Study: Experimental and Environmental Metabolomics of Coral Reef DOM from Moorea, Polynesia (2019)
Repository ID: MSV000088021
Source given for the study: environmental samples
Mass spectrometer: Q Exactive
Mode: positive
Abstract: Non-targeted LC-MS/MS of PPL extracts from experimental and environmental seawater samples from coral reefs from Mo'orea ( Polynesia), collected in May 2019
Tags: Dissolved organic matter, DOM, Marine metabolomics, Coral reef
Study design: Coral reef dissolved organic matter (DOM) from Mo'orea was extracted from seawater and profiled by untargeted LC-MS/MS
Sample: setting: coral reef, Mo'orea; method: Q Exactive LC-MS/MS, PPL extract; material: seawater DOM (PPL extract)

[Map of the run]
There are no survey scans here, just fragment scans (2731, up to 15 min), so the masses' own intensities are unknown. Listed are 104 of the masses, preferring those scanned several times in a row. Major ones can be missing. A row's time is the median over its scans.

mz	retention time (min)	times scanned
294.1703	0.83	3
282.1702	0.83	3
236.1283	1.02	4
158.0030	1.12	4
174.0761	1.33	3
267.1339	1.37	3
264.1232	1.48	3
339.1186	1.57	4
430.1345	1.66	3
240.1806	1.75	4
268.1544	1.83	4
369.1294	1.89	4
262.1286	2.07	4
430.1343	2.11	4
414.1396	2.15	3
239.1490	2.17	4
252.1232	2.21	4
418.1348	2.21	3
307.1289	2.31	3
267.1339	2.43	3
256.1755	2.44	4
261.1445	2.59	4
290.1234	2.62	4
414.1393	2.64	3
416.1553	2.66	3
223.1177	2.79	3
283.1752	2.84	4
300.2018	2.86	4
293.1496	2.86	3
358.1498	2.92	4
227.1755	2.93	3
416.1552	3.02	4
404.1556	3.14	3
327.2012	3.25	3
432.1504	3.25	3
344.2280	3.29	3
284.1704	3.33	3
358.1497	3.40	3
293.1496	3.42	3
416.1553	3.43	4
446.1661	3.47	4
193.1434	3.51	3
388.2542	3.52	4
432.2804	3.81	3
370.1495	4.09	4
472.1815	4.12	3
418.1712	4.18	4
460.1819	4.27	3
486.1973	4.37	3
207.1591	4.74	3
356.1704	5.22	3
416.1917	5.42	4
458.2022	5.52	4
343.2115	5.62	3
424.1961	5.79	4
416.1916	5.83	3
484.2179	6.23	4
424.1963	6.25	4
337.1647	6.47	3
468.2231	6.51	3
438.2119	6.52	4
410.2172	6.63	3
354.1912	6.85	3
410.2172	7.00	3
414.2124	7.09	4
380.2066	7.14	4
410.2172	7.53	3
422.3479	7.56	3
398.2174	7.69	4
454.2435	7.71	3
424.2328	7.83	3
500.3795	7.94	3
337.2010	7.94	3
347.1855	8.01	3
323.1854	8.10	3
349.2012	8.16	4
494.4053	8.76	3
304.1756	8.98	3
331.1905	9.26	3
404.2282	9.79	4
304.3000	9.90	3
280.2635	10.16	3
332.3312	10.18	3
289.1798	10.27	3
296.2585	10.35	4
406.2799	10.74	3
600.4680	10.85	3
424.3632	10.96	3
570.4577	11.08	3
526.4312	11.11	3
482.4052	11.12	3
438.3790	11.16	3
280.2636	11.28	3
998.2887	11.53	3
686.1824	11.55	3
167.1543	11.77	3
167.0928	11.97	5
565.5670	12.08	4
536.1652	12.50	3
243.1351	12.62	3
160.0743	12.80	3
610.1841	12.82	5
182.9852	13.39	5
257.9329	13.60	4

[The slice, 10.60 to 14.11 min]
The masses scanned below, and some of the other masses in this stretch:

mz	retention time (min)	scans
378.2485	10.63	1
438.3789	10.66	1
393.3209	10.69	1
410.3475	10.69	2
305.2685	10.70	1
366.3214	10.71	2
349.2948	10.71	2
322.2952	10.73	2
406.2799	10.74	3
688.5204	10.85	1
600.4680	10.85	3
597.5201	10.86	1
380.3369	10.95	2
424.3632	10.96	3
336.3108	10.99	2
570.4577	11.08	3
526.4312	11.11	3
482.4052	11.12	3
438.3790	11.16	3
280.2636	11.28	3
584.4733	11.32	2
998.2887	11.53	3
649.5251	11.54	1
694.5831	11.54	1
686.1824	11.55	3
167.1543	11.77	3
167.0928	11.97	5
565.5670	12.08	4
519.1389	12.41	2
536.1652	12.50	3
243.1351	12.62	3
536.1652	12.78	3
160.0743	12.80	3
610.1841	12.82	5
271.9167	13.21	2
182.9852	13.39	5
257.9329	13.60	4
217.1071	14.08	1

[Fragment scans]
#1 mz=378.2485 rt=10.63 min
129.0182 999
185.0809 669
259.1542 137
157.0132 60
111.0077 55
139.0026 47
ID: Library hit: Tributyl citrate; C18H32O7; [M+NH4]+; CCCCOC(=O)CC(O)(CC(=O)OCCCC)C(=O)OCCCC.
Peak formulas, by exact mass:
- 259.1542 C13H23O5+
- 185.0809 C9H13O4+
- 157.0132 C6H5O5+
- 129.0182 C5H5O4+
- 111.0077 C5H3O3+

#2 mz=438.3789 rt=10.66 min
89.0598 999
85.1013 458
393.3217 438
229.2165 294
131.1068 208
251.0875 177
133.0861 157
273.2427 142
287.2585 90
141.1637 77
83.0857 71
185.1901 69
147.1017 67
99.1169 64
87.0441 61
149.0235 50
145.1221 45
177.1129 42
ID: Ion C23H52NO6+, likely [M+NH4]+ of C23H48O6; structure open.
Peak formulas, by exact mass:
- 393.3217 C21H45O6+
- 229.2165 C14H29O2+
- 185.1901 C12H25O+
- 147.1017 C7H15O3+
- 145.1221 C8H17O2+
- 141.1637 C10H21+
- 131.1068 C7H15O2+
- 99.1169 C7H15+
- 87.0441 C4H7O2+
- 85.1013 C6H13+
- 83.0857 C6H11+

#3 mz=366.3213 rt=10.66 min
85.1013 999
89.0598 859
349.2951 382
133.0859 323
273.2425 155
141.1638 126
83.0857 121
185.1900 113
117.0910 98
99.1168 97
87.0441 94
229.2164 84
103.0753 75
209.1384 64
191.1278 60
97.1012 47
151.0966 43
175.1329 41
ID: Ion C19H44NO5+, likely [M+NH4]+ of C19H40O5; structure open.
Peak formulas, by exact mass:
- 349.2951 C19H41O5+
- 273.2425 C16H33O3+
- 209.1384 C9H21O5+
- 191.1278 C9H19O4+
- 185.1900 C12H25O+
- 175.1329 C9H19O3+
- 151.0966 C6H15O4+
- 141.1638 C10H21+
- 117.0910 C6H13O2+
- 103.0753 C5H11O2+
- 99.1168 C7H15+
- 97.1012 C7H13+
- 87.0441 C4H7O2+
- 85.1013 C6H13+
- 83.0857 C6H11+

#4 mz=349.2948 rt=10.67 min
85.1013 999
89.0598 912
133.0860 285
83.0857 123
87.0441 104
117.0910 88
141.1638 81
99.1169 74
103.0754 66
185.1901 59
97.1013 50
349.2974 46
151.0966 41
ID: Comes out with scan 3, and the two masses fit one molecule, C19H40O5, as [M+NH4]+ there and [M+H]+ here. So this ion is probably C19H41O5+.
Peak formulas, by exact mass:
- 349.2974 precursor
- 185.1901 C12H25O+
- 151.0966 C6H15O4+
- 141.1638 C10H21+
- 117.0910 C6H13O2+
- 103.0754 C5H11O2+
- 99.1169 C7H15+
- 97.1013 C7H13+
- 87.0441 C4H7O2+
- 85.1013 C6H13+
- 83.0857 C6H11+

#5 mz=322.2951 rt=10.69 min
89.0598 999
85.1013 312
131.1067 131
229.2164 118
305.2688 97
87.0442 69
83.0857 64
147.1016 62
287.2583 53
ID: Ion C17H40NO4+, likely [M+NH4]+ of C17H36O4; structure open.
Structure candidates for C17H36O4 [M+NH4]+, most likely first:
- CCCCCCCCCCOCCOCCOCC(C)O (in silico) (0.16)
- something else (0.84)
Peak formulas, by exact mass:
- 305.2688 C17H37O4+
- 287.2583 C17H35O3+
- 229.2164 C14H29O2+
- 147.1016 C7H15O3+
- 131.1067 C7H15O2+
- 87.0442 C4H7O2+
- 85.1013 C6H13+
- 83.0857 C6H11+

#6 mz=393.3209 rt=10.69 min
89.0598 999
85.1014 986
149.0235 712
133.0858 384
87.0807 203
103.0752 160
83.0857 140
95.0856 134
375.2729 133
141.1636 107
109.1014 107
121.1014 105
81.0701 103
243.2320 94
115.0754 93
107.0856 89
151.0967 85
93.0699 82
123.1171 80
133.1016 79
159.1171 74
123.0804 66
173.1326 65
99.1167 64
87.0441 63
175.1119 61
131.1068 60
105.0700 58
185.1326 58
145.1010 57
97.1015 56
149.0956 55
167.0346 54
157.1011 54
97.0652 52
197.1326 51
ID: Ion C21H45O6+, likely [M+H]+ of C21H44O6; structure open.
Peak formulas, by exact mass:
- 243.2320 C15H31O2+
- 185.1326 C14H17+
- 175.1119 C12H15O+
- 173.1326 C13H17+
- 159.1171 C12H15+
- 157.1011 C12H13+
- 151.0967 C6H15O4+
- 149.0956 C10H13O+
- 145.1010 C11H13+
- 141.1636 C10H21+
- 133.1016 C10H13+
- 131.1068 C7H15O2+
- 123.1171 C9H15+
- 123.0804 C8H11O+
- 121.1014 C9H13+
- 115.0754 C6H11O2+
- 109.1014 C8H13+
- 107.0856 C8H11+
- 105.0700 C8H9+
- 103.0752 C5H11O2+
- 99.1167 C7H15+
- 97.1015 C7H13+
- 97.0652 C6H9O+
- 95.0856 C7H11+
- 93.0699 C7H9+
- 87.0807 C5H11O+
- 87.0441 C4H7O2+
- 85.1014 C6H13+
- 83.0857 C6H11+
- 81.0701 C6H9+

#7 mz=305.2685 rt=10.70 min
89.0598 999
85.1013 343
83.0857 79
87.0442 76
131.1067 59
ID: Comes out with scan 5, and together they fit one molecule, C17H36O4, as [M+NH4]+ there and [M+H]+ here. The ion is then C17H37O4+.
Structure candidates for C17H36O4 [M+H]+, most likely first:
- CCCCCCCCCCOCCOCCOCC(C)O (in silico) (0.17)
- CCCCCCCCCCOCCOCCOCCCO (in silico) (0.03)
- something else (0.80)
Peak formulas, by exact mass:
- 131.1067 C7H15O2+
- 87.0442 C4H7O2+
- 85.1013 C6H13+
- 83.0857 C6H11+

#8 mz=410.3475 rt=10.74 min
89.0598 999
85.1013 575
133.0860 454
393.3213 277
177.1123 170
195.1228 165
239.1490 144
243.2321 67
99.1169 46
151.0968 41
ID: Comes out with scan 6, and the two masses fit one molecule, C21H44O6, as [M+H]+ there and [M+NH4]+ here. Tentatively 2-[2-[2-[2-(2-undecoxyethoxy)ethoxy]ethoxy]ethoxy]ethanol, CCCCCCCCCCCOCCOCCOCCOCCOCCO or a related isomer (C21H44O6, [M+NH4]+).
Peak formulas, by exact mass:
- 393.3213 C21H45O6+
- 239.1490 C10H23O6+
- 195.1228 C8H19O5+
- 151.0968 C6H15O4+
- 99.1169 C7H15+
- 85.1013 C6H13+

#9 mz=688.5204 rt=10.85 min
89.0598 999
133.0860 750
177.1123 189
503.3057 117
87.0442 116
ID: Ion C34H74NO12+, likely [M+NH4]+ of C34H70O12; structure open. Class: Organooxygen compounds.
Structure candidates for C34H70O12 [M+NH4]+, most likely first:
- CCCCCCCCCCCCOCCOCCOCCOCCOCCOCCOCCOCCOCCOCCOCCO (0.36)
- CCCCCCCCCCC(C)OCCOCCOCCOCCOCCOCCOCCOCCOCCOCCOCCO (in silico) (0.04)
- something else (0.60)
Peak formulas, by exact mass:
- 503.3057 C22H47O12+
- 177.1123 C8H17O4+
- 133.0860 C6H13O3+
- 89.0598 C4H9O2+
- 87.0442 C4H7O2+

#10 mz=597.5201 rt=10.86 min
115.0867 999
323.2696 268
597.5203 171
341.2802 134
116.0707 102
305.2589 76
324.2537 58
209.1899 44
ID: Ion C35H69N2O5+, likely [M+H]+ of C35H68N2O5; structure open.
Structure candidates for C35H68N2O5 [M+H]+, most likely first:
- CCCCCCCCCCCCCCCC(=O)OC(CCCCCCCCCCC)CC(=O)NC(CCCN)C(=O)O (in silico) (0.19)
- CCCCCCCCCCCCCCCC(=O)OC(CCCCCC)CCCCCCC(=O)NC(CCCN)C(=O)O (0.04)
- CCCCCCCCCCCCCCCC(=O)NCCCC(NC(=O)CC(O)CCCCCCCCCCC)C(=O)O (in silico) (0.03)
- something else (0.74)
Peak formulas, by exact mass:
- 597.5203 precursor
- 341.2802 C19H37N2O3+
- 324.2537 C19H34NO3+
- 323.2696 C19H35N2O2+
- 305.2589 C19H33N2O+
- 209.1899 C14H25O+
- 116.0707 C5H10NO2+
- 115.0867 C5H11N2O+

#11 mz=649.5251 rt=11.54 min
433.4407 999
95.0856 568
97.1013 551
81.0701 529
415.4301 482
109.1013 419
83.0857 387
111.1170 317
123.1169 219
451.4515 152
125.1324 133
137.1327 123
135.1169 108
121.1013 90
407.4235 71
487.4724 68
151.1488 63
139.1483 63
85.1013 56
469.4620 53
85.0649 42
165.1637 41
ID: Ion formula C36H73O9+; adduct and structure open. Class: Fatty Acyls.
Peak formulas, by exact mass:
- 487.4724 C30H63O4+
- 469.4620 C30H61O3+
- 451.4515 C30H59O2+
- 165.1637 C12H21+
- 151.1488 C11H19+
- 139.1483 C10H19+
- 137.1327 C10H17+
- 135.1169 C10H15+
- 125.1324 C9H17+
- 123.1169 C9H15+
- 121.1013 C9H13+
- 111.1170 C8H15+
- 109.1013 C8H13+
- 97.1013 C7H13+
- 95.0856 C7H11+
- 85.1013 C6H13+
- 85.0649 C5H9O+
- 83.0857 C6H11+
- 81.0701 C6H9+

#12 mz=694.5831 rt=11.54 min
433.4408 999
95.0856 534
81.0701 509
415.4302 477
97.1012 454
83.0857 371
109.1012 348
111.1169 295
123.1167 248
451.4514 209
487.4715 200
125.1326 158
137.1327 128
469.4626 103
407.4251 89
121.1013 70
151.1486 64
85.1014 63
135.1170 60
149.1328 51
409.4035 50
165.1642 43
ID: By mass alone: 151.1486 C11H19+, 149.1328 C11H17+, 137.1327 C10H17+, 135.1170 C10H15+, 125.1326 C9H17+, 123.1167 C9H15+, 121.1013 C9H13+, 111.1169 C8H15+, 109.1012 C8H13+, 97.1012 C7H13+, 95.0856 C7H11+, 85.1014 C6H13+, 83.0857 C6H11+, 81.0701 C6H9+.

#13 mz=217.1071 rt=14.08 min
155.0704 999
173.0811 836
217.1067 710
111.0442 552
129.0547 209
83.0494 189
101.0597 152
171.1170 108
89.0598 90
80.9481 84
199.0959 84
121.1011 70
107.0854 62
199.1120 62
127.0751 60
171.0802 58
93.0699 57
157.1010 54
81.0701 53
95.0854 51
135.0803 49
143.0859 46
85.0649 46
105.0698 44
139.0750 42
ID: Tentatively Lactone G (AA-DEG), O=C1CCCCC(=O)OCCOCCO1 or a related isomer (C10H16O5, [M+H]+).
Structure candidates for C10H16O5 [M+H]+, most likely first:
- Lactone G (AA-DEG), O=C1CCCCC(=O)OCCOCCO1 (0.30)
- something else (0.70)
Peak formulas, by exact mass:
- 217.1067 precursor
- 199.0959 C10H15O4+
- 173.0811 C8H13O4+
- 155.0704 C8H11O3+
- 139.0750 C8H11O2+
- 135.0803 C9H11O+
- 129.0547 C6H9O3+
- 127.0751 C7H11O2+
- 121.1011 C9H13+
- 111.0442 C6H7O2+
- 107.0854 C8H11+
- 105.0698 C8H9+
- 101.0597 C5H9O2+
- 95.0854 C7H11+
- 93.0699 C7H9+
- 89.0598 C4H9O2+
- 85.0649 C5H9O+
- 83.0494 C5H7O+
- 81.0701 C6H9+

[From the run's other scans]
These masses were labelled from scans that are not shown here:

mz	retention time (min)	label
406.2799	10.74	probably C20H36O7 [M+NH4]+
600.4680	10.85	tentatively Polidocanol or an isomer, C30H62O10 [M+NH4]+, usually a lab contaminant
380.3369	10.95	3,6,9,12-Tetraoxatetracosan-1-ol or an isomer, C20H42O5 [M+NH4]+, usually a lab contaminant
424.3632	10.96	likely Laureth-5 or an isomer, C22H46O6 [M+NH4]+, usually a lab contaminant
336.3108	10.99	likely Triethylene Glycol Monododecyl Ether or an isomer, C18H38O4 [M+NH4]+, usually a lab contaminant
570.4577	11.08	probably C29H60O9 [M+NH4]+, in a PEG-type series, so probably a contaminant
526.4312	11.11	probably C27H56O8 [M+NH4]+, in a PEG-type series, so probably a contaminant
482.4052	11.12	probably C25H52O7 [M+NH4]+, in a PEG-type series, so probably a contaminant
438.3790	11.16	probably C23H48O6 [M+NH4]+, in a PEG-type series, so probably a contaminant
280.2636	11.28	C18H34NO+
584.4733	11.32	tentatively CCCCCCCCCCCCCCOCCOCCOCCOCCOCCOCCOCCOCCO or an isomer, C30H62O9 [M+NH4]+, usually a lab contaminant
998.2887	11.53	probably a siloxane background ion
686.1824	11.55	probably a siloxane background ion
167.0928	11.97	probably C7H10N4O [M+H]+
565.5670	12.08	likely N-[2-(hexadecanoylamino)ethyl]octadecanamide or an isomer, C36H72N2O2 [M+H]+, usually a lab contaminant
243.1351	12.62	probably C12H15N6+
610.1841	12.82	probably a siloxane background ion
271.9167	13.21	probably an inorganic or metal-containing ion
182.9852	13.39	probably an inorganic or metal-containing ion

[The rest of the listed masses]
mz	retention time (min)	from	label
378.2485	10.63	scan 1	putatively Tributyl citrate, C18H32O7 [M+NH4]+, usually a lab contaminant
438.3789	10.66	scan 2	probably C23H48O6 [M+NH4]+, in a PEG-type series, so probably a contaminant
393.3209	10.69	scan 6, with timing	probably [M+H]+ of the molecule that gives 410.3475 (C21H44O6), usually a lab contaminant
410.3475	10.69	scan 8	tentatively 2-[2-[2-[2-(2-undecoxyethoxy)ethoxy]ethoxy]ethoxy]ethanol or an isomer, C21H44O6 [M+NH4]+, usually a lab contaminant
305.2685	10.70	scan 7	probably C17H36O4 [M+H]+
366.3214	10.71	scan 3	probably C19H40O5 [M+NH4]+, in a PEG-type series, so probably a contaminant
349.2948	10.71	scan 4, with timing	probably [M+H]+ of the molecule that gives 366.3214 (C19H40O5), in a PEG-type series, so probably a contaminant
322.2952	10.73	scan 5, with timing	probably [M+NH4]+ of the molecule that gives 305.2685 (C17H36O4)
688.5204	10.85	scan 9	probably C34H70O12 [M+NH4]+, in a PEG-type series, so probably a contaminant
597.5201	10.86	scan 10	probably C35H68N2O5 [M+H]+
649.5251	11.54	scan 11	C36H73O9+
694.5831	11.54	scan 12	unlabelled
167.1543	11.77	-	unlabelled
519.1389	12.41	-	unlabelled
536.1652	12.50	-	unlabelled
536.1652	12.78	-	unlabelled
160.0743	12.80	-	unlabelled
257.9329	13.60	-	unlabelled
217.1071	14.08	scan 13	tentatively Lactone G (AA-DEG) or an isomer, C10H16O5 [M+H]+, usually a lab contaminant

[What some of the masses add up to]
- At 10.69 min, 2 masses probably come from one molecule, tentatively 2-[2-[2-[2-(2-undecoxyethoxy)ethoxy]ethoxy]ethoxy]ethanol or an isomer (C21H44O6), usually a lab contaminant: 410.3475 [M+NH4]+ and 393.3209 [M+H]+.
- At 10.70 min, 2 masses probably come from one molecule, C17H36O4: 305.2685 [M+H]+ and 322.2952 [M+NH4]+.
- At 10.71 min, 2 masses probably come from one molecule, C19H40O5, in a PEG-type series, so probably a contaminant: 366.3214 [M+NH4]+ and 349.2948 [M+H]+.